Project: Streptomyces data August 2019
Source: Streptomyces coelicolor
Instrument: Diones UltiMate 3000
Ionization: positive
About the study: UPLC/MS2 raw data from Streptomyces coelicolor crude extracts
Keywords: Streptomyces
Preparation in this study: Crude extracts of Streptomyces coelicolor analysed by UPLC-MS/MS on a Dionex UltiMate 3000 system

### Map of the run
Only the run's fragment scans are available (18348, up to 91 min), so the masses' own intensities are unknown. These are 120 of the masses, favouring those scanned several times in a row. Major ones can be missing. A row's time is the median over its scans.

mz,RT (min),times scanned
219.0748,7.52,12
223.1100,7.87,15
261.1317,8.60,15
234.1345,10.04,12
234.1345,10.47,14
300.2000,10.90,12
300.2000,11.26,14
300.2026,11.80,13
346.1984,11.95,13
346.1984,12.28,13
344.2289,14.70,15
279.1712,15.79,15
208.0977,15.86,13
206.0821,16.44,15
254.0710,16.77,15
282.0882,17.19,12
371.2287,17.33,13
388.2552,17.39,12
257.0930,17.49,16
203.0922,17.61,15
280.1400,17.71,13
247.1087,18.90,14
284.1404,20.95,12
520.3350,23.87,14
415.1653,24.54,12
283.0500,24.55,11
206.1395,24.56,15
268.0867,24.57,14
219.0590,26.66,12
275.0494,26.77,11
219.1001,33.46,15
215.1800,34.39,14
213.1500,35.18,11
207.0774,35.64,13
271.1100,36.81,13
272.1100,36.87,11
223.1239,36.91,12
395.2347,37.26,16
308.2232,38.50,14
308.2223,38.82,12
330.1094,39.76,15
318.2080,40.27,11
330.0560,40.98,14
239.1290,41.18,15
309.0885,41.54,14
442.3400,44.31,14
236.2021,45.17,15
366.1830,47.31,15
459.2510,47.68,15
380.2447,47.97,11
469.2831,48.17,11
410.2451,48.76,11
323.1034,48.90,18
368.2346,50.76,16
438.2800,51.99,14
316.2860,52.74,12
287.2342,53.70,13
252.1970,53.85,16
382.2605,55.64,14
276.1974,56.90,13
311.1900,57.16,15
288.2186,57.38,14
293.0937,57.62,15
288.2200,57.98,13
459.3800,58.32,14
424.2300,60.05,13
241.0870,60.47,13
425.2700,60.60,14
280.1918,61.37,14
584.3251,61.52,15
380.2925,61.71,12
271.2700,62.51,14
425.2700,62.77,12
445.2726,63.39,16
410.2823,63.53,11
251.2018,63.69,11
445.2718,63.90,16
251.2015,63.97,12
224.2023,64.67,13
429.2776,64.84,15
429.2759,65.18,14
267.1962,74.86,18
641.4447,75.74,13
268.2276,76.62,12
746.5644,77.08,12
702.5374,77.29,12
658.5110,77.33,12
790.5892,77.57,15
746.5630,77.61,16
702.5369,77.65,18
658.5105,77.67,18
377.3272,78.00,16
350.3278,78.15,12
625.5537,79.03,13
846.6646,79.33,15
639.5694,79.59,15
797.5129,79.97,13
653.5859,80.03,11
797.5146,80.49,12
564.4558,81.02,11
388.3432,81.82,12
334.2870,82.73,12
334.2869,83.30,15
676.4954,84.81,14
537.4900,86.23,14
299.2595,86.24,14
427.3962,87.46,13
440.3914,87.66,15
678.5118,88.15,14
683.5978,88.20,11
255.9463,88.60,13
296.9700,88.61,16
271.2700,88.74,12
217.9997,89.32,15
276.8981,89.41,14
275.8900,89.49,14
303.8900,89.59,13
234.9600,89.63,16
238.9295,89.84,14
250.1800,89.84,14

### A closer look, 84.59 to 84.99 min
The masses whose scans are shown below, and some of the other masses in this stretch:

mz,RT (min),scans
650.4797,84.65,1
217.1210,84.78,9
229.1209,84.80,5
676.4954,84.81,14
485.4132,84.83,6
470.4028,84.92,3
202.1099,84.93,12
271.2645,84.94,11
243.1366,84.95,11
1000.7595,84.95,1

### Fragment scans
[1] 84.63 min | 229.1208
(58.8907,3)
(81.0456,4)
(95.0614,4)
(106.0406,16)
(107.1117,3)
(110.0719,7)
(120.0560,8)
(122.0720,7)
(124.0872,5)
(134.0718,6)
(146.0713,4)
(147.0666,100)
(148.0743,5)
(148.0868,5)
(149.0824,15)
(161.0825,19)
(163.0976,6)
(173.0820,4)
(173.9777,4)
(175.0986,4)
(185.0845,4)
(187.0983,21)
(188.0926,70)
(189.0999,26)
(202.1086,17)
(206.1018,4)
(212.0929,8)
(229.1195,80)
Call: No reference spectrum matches. No confident formula. Small ions: 134.0718 C7H8N3+, 122.0720 C6H8N3+, 120.0560 C6H6N3+, 110.0719 C5H8N3+, 106.0406 C5H4N3+.

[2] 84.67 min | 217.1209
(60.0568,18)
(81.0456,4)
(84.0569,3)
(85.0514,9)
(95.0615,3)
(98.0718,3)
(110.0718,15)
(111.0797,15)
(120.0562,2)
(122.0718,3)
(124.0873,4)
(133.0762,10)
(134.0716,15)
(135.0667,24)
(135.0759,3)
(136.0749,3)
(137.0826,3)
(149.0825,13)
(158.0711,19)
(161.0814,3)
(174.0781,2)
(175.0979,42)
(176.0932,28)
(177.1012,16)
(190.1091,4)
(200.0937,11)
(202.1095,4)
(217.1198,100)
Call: Tentative composition C10H13N6+.
Peak formulas, by exact mass:
m/z 217.1198 precursor
m/z 200.0937 C10H10N5+ (loss of NH3)
m/z 190.1091 C9H12N5+ (loss of HCN)
m/z 177.1012 C8H11N5+•
m/z 176.0932 C8H10N5+ (loss of C2H3N)
m/z 175.0979 C9H11N4+ (loss of CH2N2)
m/z 174.0781 C8H8N5+ (loss of C2H5N)
m/z 149.0825 C7H9N4+ (loss of C3H4N2)
m/z 137.0826 C6H9N4+ (loss of C4H4N2)
m/z 135.0667 C6H7N4+ (loss of C4H6N2)
m/z 134.0716 C7H8N3+ (loss of C3H5N3)
m/z 133.0762 C8H9N2+ (loss of C2H4N4)
m/z 124.0873 C6H10N3+ (loss of C4H3N3)
m/z 122.0718 C6H8N3+ (loss of C4H5N3)
m/z 120.0562 C6H6N3+ (loss of C4H7N3)
m/z 110.0718 C5H8N3+ (loss of C5H5N3)
m/z 98.0718 C4H8N3+ (loss of C6H5N3)
m/z 95.0615 C5H7N2+ (loss of C5H6N4)
m/z 84.0569 C3H6N3+ (loss of C7H7N3)
m/z 81.0456 C4H5N2+ (loss of C6H8N4)

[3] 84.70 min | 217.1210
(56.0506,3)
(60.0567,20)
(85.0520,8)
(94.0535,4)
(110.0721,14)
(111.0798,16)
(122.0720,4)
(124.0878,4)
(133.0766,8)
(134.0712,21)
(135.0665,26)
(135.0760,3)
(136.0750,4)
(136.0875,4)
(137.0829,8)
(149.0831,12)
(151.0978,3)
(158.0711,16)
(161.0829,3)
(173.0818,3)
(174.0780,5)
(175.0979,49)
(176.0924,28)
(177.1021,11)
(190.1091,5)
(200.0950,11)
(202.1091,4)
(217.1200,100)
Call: Tentative composition C10H13N6+.
Peak formulas, by exact mass:
m/z 217.1200 precursor
m/z 200.0950 C10H10N5+ (loss of NH3)
m/z 190.1091 C9H12N5+ (loss of HCN)
m/z 175.0979 C9H11N4+ (loss of CH2N2)
m/z 174.0780 C8H8N5+ (loss of C2H5N)
m/z 161.0829 C8H9N4+ (loss of C2H4N2)
m/z 151.0978 C7H11N4+ (loss of C3H2N2)
m/z 149.0831 C7H9N4+ (loss of C3H4N2)
m/z 137.0829 C6H9N4+ (loss of C4H4N2)
m/z 136.0875 C7H10N3+ (loss of C3H3N3)
m/z 135.0665 C6H7N4+ (loss of C4H6N2)
m/z 134.0712 C7H8N3+ (loss of C3H5N3)
m/z 133.0766 C8H9N2+ (loss of C2H4N4)
m/z 124.0878 C6H10N3+ (loss of C4H3N3)
m/z 122.0720 C6H8N3+ (loss of C4H5N3)
m/z 110.0721 C5H8N3+ (loss of C5H5N3)
m/z 56.0506 C3H6N+ (loss of C7H7N5)

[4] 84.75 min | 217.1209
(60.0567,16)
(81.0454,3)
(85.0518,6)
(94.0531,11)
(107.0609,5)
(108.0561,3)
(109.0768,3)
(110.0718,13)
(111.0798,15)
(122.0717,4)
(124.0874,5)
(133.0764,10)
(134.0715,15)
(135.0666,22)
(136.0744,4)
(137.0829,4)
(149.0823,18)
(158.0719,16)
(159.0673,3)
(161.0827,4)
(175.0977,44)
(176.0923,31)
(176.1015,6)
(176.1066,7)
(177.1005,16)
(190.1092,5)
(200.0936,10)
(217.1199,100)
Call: Tentative composition C10H13N6+.
Peak formulas, by exact mass:
m/z 217.1199 precursor
m/z 200.0936 C10H10N5+ (loss of NH3)
m/z 190.1092 C9H12N5+ (loss of HCN)
m/z 176.1066 C9H12N4+•
m/z 161.0827 C8H9N4+ (loss of C2H4N2)
m/z 159.0673 C8H7N4+ (loss of C2H6N2)
m/z 158.0719 C9H8N3+ (loss of CH5N3)
m/z 149.0823 C7H9N4+ (loss of C3H4N2)
m/z 137.0829 C6H9N4+ (loss of C4H4N2)
m/z 135.0666 C6H7N4+ (loss of C4H6N2)
m/z 134.0715 C7H8N3+ (loss of C3H5N3)
m/z 133.0764 C8H9N2+ (loss of C2H4N4)
m/z 124.0874 C6H10N3+ (loss of C4H3N3)
m/z 122.0717 C6H8N3+ (loss of C4H5N3)
m/z 110.0718 C5H8N3+ (loss of C5H5N3)
m/z 109.0768 C6H9N2+ (loss of C4H4N4)
m/z 108.0561 C5H6N3+ (loss of C5H7N3)
m/z 107.0609 C6H7N2+ (loss of C4H6N4)
m/z 94.0531 C5H6N2+•
m/z 81.0454 C4H5N2+ (loss of C6H8N4)

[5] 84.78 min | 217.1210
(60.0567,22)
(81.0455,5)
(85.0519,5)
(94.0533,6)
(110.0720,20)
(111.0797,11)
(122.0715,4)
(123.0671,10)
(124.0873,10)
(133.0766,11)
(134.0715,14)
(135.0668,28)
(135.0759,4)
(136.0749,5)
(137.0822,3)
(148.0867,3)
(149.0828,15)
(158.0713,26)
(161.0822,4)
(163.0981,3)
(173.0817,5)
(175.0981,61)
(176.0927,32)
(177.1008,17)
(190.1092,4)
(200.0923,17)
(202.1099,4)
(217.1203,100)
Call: Tentative composition C10H13N6+.
Peak formulas, by exact mass:
m/z 217.1203 precursor
m/z 190.1092 C9H12N5+ (loss of HCN)
m/z 175.0981 C9H11N4+ (loss of CH2N2)
m/z 163.0981 C8H11N4+ (loss of C2H2N2)
m/z 161.0822 C8H9N4+ (loss of C2H4N2)
m/z 158.0713 C9H8N3+ (loss of CH5N3)
m/z 149.0828 C7H9N4+ (loss of C3H4N2)
m/z 137.0822 C6H9N4+ (loss of C4H4N2)
m/z 135.0668 C6H7N4+ (loss of C4H6N2)
m/z 134.0715 C7H8N3+ (loss of C3H5N3)
m/z 133.0766 C8H9N2+ (loss of C2H4N4)
m/z 124.0873 C6H10N3+ (loss of C4H3N3)
m/z 123.0671 C5H7N4+ (loss of C5H6N2)
m/z 122.0715 C6H8N3+ (loss of C4H5N3)
m/z 110.0720 C5H8N3+ (loss of C5H5N3)
m/z 81.0455 C4H5N2+ (loss of C6H8N4)

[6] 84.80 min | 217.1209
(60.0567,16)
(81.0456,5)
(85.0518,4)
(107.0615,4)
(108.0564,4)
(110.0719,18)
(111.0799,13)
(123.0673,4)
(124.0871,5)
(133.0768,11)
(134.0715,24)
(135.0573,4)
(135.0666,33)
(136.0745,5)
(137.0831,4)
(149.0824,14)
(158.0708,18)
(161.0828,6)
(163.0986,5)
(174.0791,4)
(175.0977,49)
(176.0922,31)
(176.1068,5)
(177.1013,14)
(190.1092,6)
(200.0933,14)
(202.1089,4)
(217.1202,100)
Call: Tentative composition C10H13N6+.
Peak formulas, by exact mass:
m/z 217.1202 precursor
m/z 200.0933 C10H10N5+ (loss of NH3)
m/z 190.1092 C9H12N5+ (loss of HCN)
m/z 176.1068 C9H12N4+•
m/z 174.0791 C8H8N5+ (loss of C2H5N)
m/z 163.0986 C8H11N4+ (loss of C2H2N2)
m/z 161.0828 C8H9N4+ (loss of C2H4N2)
m/z 149.0824 C7H9N4+ (loss of C3H4N2)
m/z 137.0831 C6H9N4+ (loss of C4H4N2)
m/z 135.0666 C6H7N4+ (loss of C4H6N2)
m/z 134.0715 C7H8N3+ (loss of C3H5N3)
m/z 133.0768 C8H9N2+ (loss of C2H4N4)
m/z 124.0871 C6H10N3+ (loss of C4H3N3)
m/z 123.0673 C5H7N4+ (loss of C5H6N2)
m/z 110.0719 C5H8N3+ (loss of C5H5N3)
m/z 108.0564 C5H6N3+ (loss of C5H7N3)
m/z 107.0615 C6H7N2+ (loss of C4H6N4)
m/z 81.0456 C4H5N2+ (loss of C6H8N4)

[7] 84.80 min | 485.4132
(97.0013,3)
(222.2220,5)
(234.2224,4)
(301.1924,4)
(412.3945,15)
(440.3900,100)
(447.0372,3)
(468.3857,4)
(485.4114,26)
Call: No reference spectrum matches. Ranked ion formulas (unconfirmed): C31H53N2O2+ 0.80. If right, neutral C31H52N2O2, [M+H]+. If C31H53N2O2+: fragment formulas: 468.3857 C31H50NO2+, 440.3900 C30H50NO+, 222.2220 C15H28N+.

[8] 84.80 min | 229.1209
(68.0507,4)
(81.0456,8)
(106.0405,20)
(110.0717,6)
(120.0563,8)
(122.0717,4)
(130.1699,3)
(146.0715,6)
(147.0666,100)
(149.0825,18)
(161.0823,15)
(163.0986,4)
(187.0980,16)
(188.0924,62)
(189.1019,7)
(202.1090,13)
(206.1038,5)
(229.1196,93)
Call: Tentative composition C11H13N6+. This spectrum alone may not be enough to confirm it.
Peak formulas, by exact mass:
m/z 229.1196 precursor
m/z 202.1090 C10H12N5+ (loss of HCN)
m/z 187.0980 C10H11N4+ (loss of CH2N2)
m/z 161.0823 C8H9N4+ (loss of C3H4N2)
m/z 149.0825 C7H9N4+ (loss of C4H4N2)
m/z 147.0666 C7H7N4+ (loss of C4H6N2)
m/z 146.0715 C8H8N3+ (loss of C3H5N3)
m/z 122.0717 C6H8N3+ (loss of C5H5N3)
m/z 120.0563 C6H6N3+ (loss of C5H7N3)
m/z 110.0717 C5H8N3+ (loss of C6H5N3)
m/z 106.0405 C5H4N3+ (loss of C6H9N3)
m/z 81.0456 C4H5N2+ (loss of C7H8N4)

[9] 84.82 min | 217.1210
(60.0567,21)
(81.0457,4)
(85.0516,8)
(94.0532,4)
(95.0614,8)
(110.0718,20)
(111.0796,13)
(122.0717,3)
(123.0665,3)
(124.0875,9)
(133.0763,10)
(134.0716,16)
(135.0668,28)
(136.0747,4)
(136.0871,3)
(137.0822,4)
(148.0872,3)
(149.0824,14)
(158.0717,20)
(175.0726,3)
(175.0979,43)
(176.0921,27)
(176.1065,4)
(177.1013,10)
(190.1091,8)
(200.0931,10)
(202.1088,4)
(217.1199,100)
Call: Tentative composition C10H13N6+.
Peak formulas, by exact mass:
m/z 217.1199 precursor
m/z 190.1091 C9H12N5+ (loss of HCN)
m/z 175.0979 C9H11N4+ (loss of CH2N2)
m/z 158.0717 C9H8N3+ (loss of CH5N3)
m/z 149.0824 C7H9N4+ (loss of C3H4N2)
m/z 148.0872 C8H10N3+ (loss of C2H3N3)
m/z 137.0822 C6H9N4+ (loss of C4H4N2)
m/z 136.0871 C7H10N3+ (loss of C3H3N3)
m/z 135.0668 C6H7N4+ (loss of C4H6N2)
m/z 134.0716 C7H8N3+ (loss of C3H5N3)
m/z 133.0763 C8H9N2+ (loss of C2H4N4)
m/z 124.0875 C6H10N3+ (loss of C4H3N3)
m/z 123.0665 C5H7N4+ (loss of C5H6N2)
m/z 122.0717 C6H8N3+ (loss of C4H5N3)
m/z 110.0718 C5H8N3+ (loss of C5H5N3)
m/z 95.0614 C5H7N2+ (loss of C5H6N4)
m/z 81.0457 C4H5N2+ (loss of C6H8N4)

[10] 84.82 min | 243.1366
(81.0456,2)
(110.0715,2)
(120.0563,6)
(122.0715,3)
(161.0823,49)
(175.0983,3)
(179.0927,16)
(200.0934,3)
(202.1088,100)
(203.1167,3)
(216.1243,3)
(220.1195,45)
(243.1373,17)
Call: Ion formula C12H15N6+; adduct and structure open. Another ion of the same compound would help confirm this.

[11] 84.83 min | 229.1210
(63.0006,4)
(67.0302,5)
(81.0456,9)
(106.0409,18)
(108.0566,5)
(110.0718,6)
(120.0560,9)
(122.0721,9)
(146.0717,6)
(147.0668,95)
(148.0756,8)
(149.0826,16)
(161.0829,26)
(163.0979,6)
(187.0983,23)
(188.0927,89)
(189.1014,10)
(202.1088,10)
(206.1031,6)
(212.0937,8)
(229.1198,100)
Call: Tentative composition C11H13N6+.
Peak formulas, by exact mass:
m/z 229.1198 precursor
m/z 212.0937 C11H10N5+ (loss of NH3)
m/z 189.1014 C9H11N5+•
m/z 187.0983 C10H11N4+ (loss of CH2N2)
m/z 163.0979 C8H11N4+ (loss of C3H2N2)
m/z 161.0829 C8H9N4+ (loss of C3H4N2)
m/z 149.0826 C7H9N4+ (loss of C4H4N2)
m/z 147.0668 C7H7N4+ (loss of C4H6N2)
m/z 146.0717 C8H8N3+ (loss of C3H5N3)
m/z 122.0721 C6H8N3+ (loss of C5H5N3)
m/z 120.0560 C6H6N3+ (loss of C5H7N3)
m/z 110.0718 C5H8N3+ (loss of C6H5N3)
m/z 108.0566 C5H6N3+ (loss of C6H7N3)
m/z 106.0409 C5H4N3+ (loss of C6H9N3)
m/z 81.0456 C4H5N2+ (loss of C7H8N4)
m/z 67.0302 C3H3N2+ (loss of C8H10N4)

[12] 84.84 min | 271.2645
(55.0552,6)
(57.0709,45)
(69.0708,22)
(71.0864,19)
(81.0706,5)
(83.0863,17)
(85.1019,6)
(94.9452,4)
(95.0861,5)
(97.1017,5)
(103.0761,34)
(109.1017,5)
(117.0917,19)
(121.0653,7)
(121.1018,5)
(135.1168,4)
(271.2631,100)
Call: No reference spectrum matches. No confident formula. Small ions: 117.0917 C6H13O2+, 103.0761 C5H11O2+, 97.1017 C7H13+, 85.1019 C6H13+, 83.0863 C6H11+, 71.0864 C5H11+, 69.0708 C5H9+, 55.0552 C4H7+.

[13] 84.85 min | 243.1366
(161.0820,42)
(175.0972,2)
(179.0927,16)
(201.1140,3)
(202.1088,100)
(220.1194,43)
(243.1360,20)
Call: Ion formula C12H15N6+; adduct and structure open. Another ion of the same compound would help confirm this.

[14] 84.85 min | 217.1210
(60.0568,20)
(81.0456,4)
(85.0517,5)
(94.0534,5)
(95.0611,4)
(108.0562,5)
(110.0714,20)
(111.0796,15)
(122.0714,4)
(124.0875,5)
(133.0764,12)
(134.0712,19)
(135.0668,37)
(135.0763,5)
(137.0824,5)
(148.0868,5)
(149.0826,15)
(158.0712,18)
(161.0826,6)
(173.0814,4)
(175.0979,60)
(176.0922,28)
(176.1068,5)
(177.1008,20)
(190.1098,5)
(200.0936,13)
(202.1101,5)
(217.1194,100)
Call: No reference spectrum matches. No confident formula. Mass differences fit NH3 to 200.0936. Small ions: 124.0875 C6H10N3+, 122.0714 C6H8N3+, 110.0714 C5H8N3+, 108.0562 C5H6N3+, 95.0611 C5H7N2+, 81.0456 C4H5N2+. Often a marker: 110.0714 (histidine immonium); isomers are possible.

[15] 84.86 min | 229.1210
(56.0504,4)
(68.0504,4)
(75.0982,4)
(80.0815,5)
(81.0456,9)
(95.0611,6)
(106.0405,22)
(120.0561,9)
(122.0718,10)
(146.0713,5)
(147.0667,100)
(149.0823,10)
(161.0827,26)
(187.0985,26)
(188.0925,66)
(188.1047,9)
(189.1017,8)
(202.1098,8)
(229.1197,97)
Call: Tentative composition C11H13N6+.
Peak formulas, by exact mass:
m/z 229.1197 precursor
m/z 202.1098 C10H12N5+ (loss of HCN)
m/z 187.0985 C10H11N4+ (loss of CH2N2)
m/z 161.0827 C8H9N4+ (loss of C3H4N2)
m/z 149.0823 C7H9N4+ (loss of C4H4N2)
m/z 147.0667 C7H7N4+ (loss of C4H6N2)
m/z 146.0713 C8H8N3+ (loss of C3H5N3)
m/z 122.0718 C6H8N3+ (loss of C5H5N3)
m/z 120.0561 C6H6N3+ (loss of C5H7N3)
m/z 106.0405 C5H4N3+ (loss of C6H9N3)
m/z 95.0611 C5H7N2+ (loss of C6H6N4)
m/z 81.0456 C4H5N2+ (loss of C7H8N4)
m/z 68.0504 C4H6N+ (loss of C7H7N5)

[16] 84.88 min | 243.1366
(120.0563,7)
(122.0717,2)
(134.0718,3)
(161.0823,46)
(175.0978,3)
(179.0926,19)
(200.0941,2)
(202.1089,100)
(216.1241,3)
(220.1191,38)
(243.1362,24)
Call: Ion formula C12H15N6+; adduct and structure open. Another ion of the same compound would help confirm this.

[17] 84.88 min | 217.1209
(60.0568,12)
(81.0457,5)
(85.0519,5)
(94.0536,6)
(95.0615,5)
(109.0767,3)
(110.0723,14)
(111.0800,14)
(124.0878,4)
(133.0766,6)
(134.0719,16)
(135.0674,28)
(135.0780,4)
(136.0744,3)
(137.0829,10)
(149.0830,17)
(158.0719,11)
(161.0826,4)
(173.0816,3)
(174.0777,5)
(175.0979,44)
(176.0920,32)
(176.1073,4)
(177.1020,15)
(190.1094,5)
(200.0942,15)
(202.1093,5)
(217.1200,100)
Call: Tentative composition C10H13N6+.
Peak formulas, by exact mass:
m/z 217.1200 precursor
m/z 200.0942 C10H10N5+ (loss of NH3)
m/z 190.1094 C9H12N5+ (loss of HCN)
m/z 177.1020 C8H11N5+•
m/z 174.0777 C8H8N5+ (loss of C2H5N)
m/z 161.0826 C8H9N4+ (loss of C2H4N2)
m/z 158.0719 C9H8N3+ (loss of CH5N3)
m/z 149.0830 C7H9N4+ (loss of C3H4N2)
m/z 137.0829 C6H9N4+ (loss of C4H4N2)
m/z 135.0674 C6H7N4+ (loss of C4H6N2)
m/z 134.0719 C7H8N3+ (loss of C3H5N3)
m/z 133.0766 C8H9N2+ (loss of C2H4N4)
m/z 124.0878 C6H10N3+ (loss of C4H3N3)
m/z 110.0723 C5H8N3+ (loss of C5H5N3)
m/z 109.0767 C6H9N2+ (loss of C4H4N4)
m/z 95.0615 C5H7N2+ (loss of C5H6N4)
m/z 94.0536 C5H6N2+•
m/z 81.0457 C4H5N2+ (loss of C6H8N4)

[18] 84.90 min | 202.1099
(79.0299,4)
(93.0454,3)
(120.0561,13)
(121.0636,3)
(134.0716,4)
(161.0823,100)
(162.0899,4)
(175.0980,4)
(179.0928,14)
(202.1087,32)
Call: Ion formula C10H12N5+; adduct and structure open. This scan alone may not settle the call.
Peak formulas, by exact mass:
m/z 202.1087 precursor
m/z 161.0823 C8H9N4+ (loss of C2H3N)
m/z 120.0561 C6H6N3+ (loss of C4H6N2)

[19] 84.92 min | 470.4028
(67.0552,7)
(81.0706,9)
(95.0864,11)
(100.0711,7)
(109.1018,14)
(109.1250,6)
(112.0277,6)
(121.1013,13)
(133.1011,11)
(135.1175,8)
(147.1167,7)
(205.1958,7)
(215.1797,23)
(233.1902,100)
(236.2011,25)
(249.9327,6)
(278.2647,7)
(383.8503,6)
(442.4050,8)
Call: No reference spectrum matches. No confident formula. Small ions: 135.1175 C10H15+, 121.1013 C9H13+, 109.1018 C8H13+, 95.0864 C7H11+, 81.0706 C6H9+, 67.0552 C5H7+.

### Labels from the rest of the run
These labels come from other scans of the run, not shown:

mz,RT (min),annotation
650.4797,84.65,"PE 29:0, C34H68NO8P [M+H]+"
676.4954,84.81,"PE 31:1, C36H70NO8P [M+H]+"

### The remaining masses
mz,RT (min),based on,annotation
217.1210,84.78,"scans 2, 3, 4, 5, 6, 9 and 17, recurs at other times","tentatively C10H13N6+ (perhaps background, or a peak's tail)"
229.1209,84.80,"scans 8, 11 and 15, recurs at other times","tentatively C11H13N6+ (perhaps background, or a peak's tail)"
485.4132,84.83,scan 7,not assigned
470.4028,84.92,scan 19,not assigned
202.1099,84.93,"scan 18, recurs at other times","probably C10H12N5+ (perhaps background, or a peak's tail)"
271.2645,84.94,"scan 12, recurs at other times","not assigned (perhaps background, or a peak's tail)"
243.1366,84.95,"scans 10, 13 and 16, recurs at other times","probably C12H15N6+ (perhaps background, or a peak's tail)"
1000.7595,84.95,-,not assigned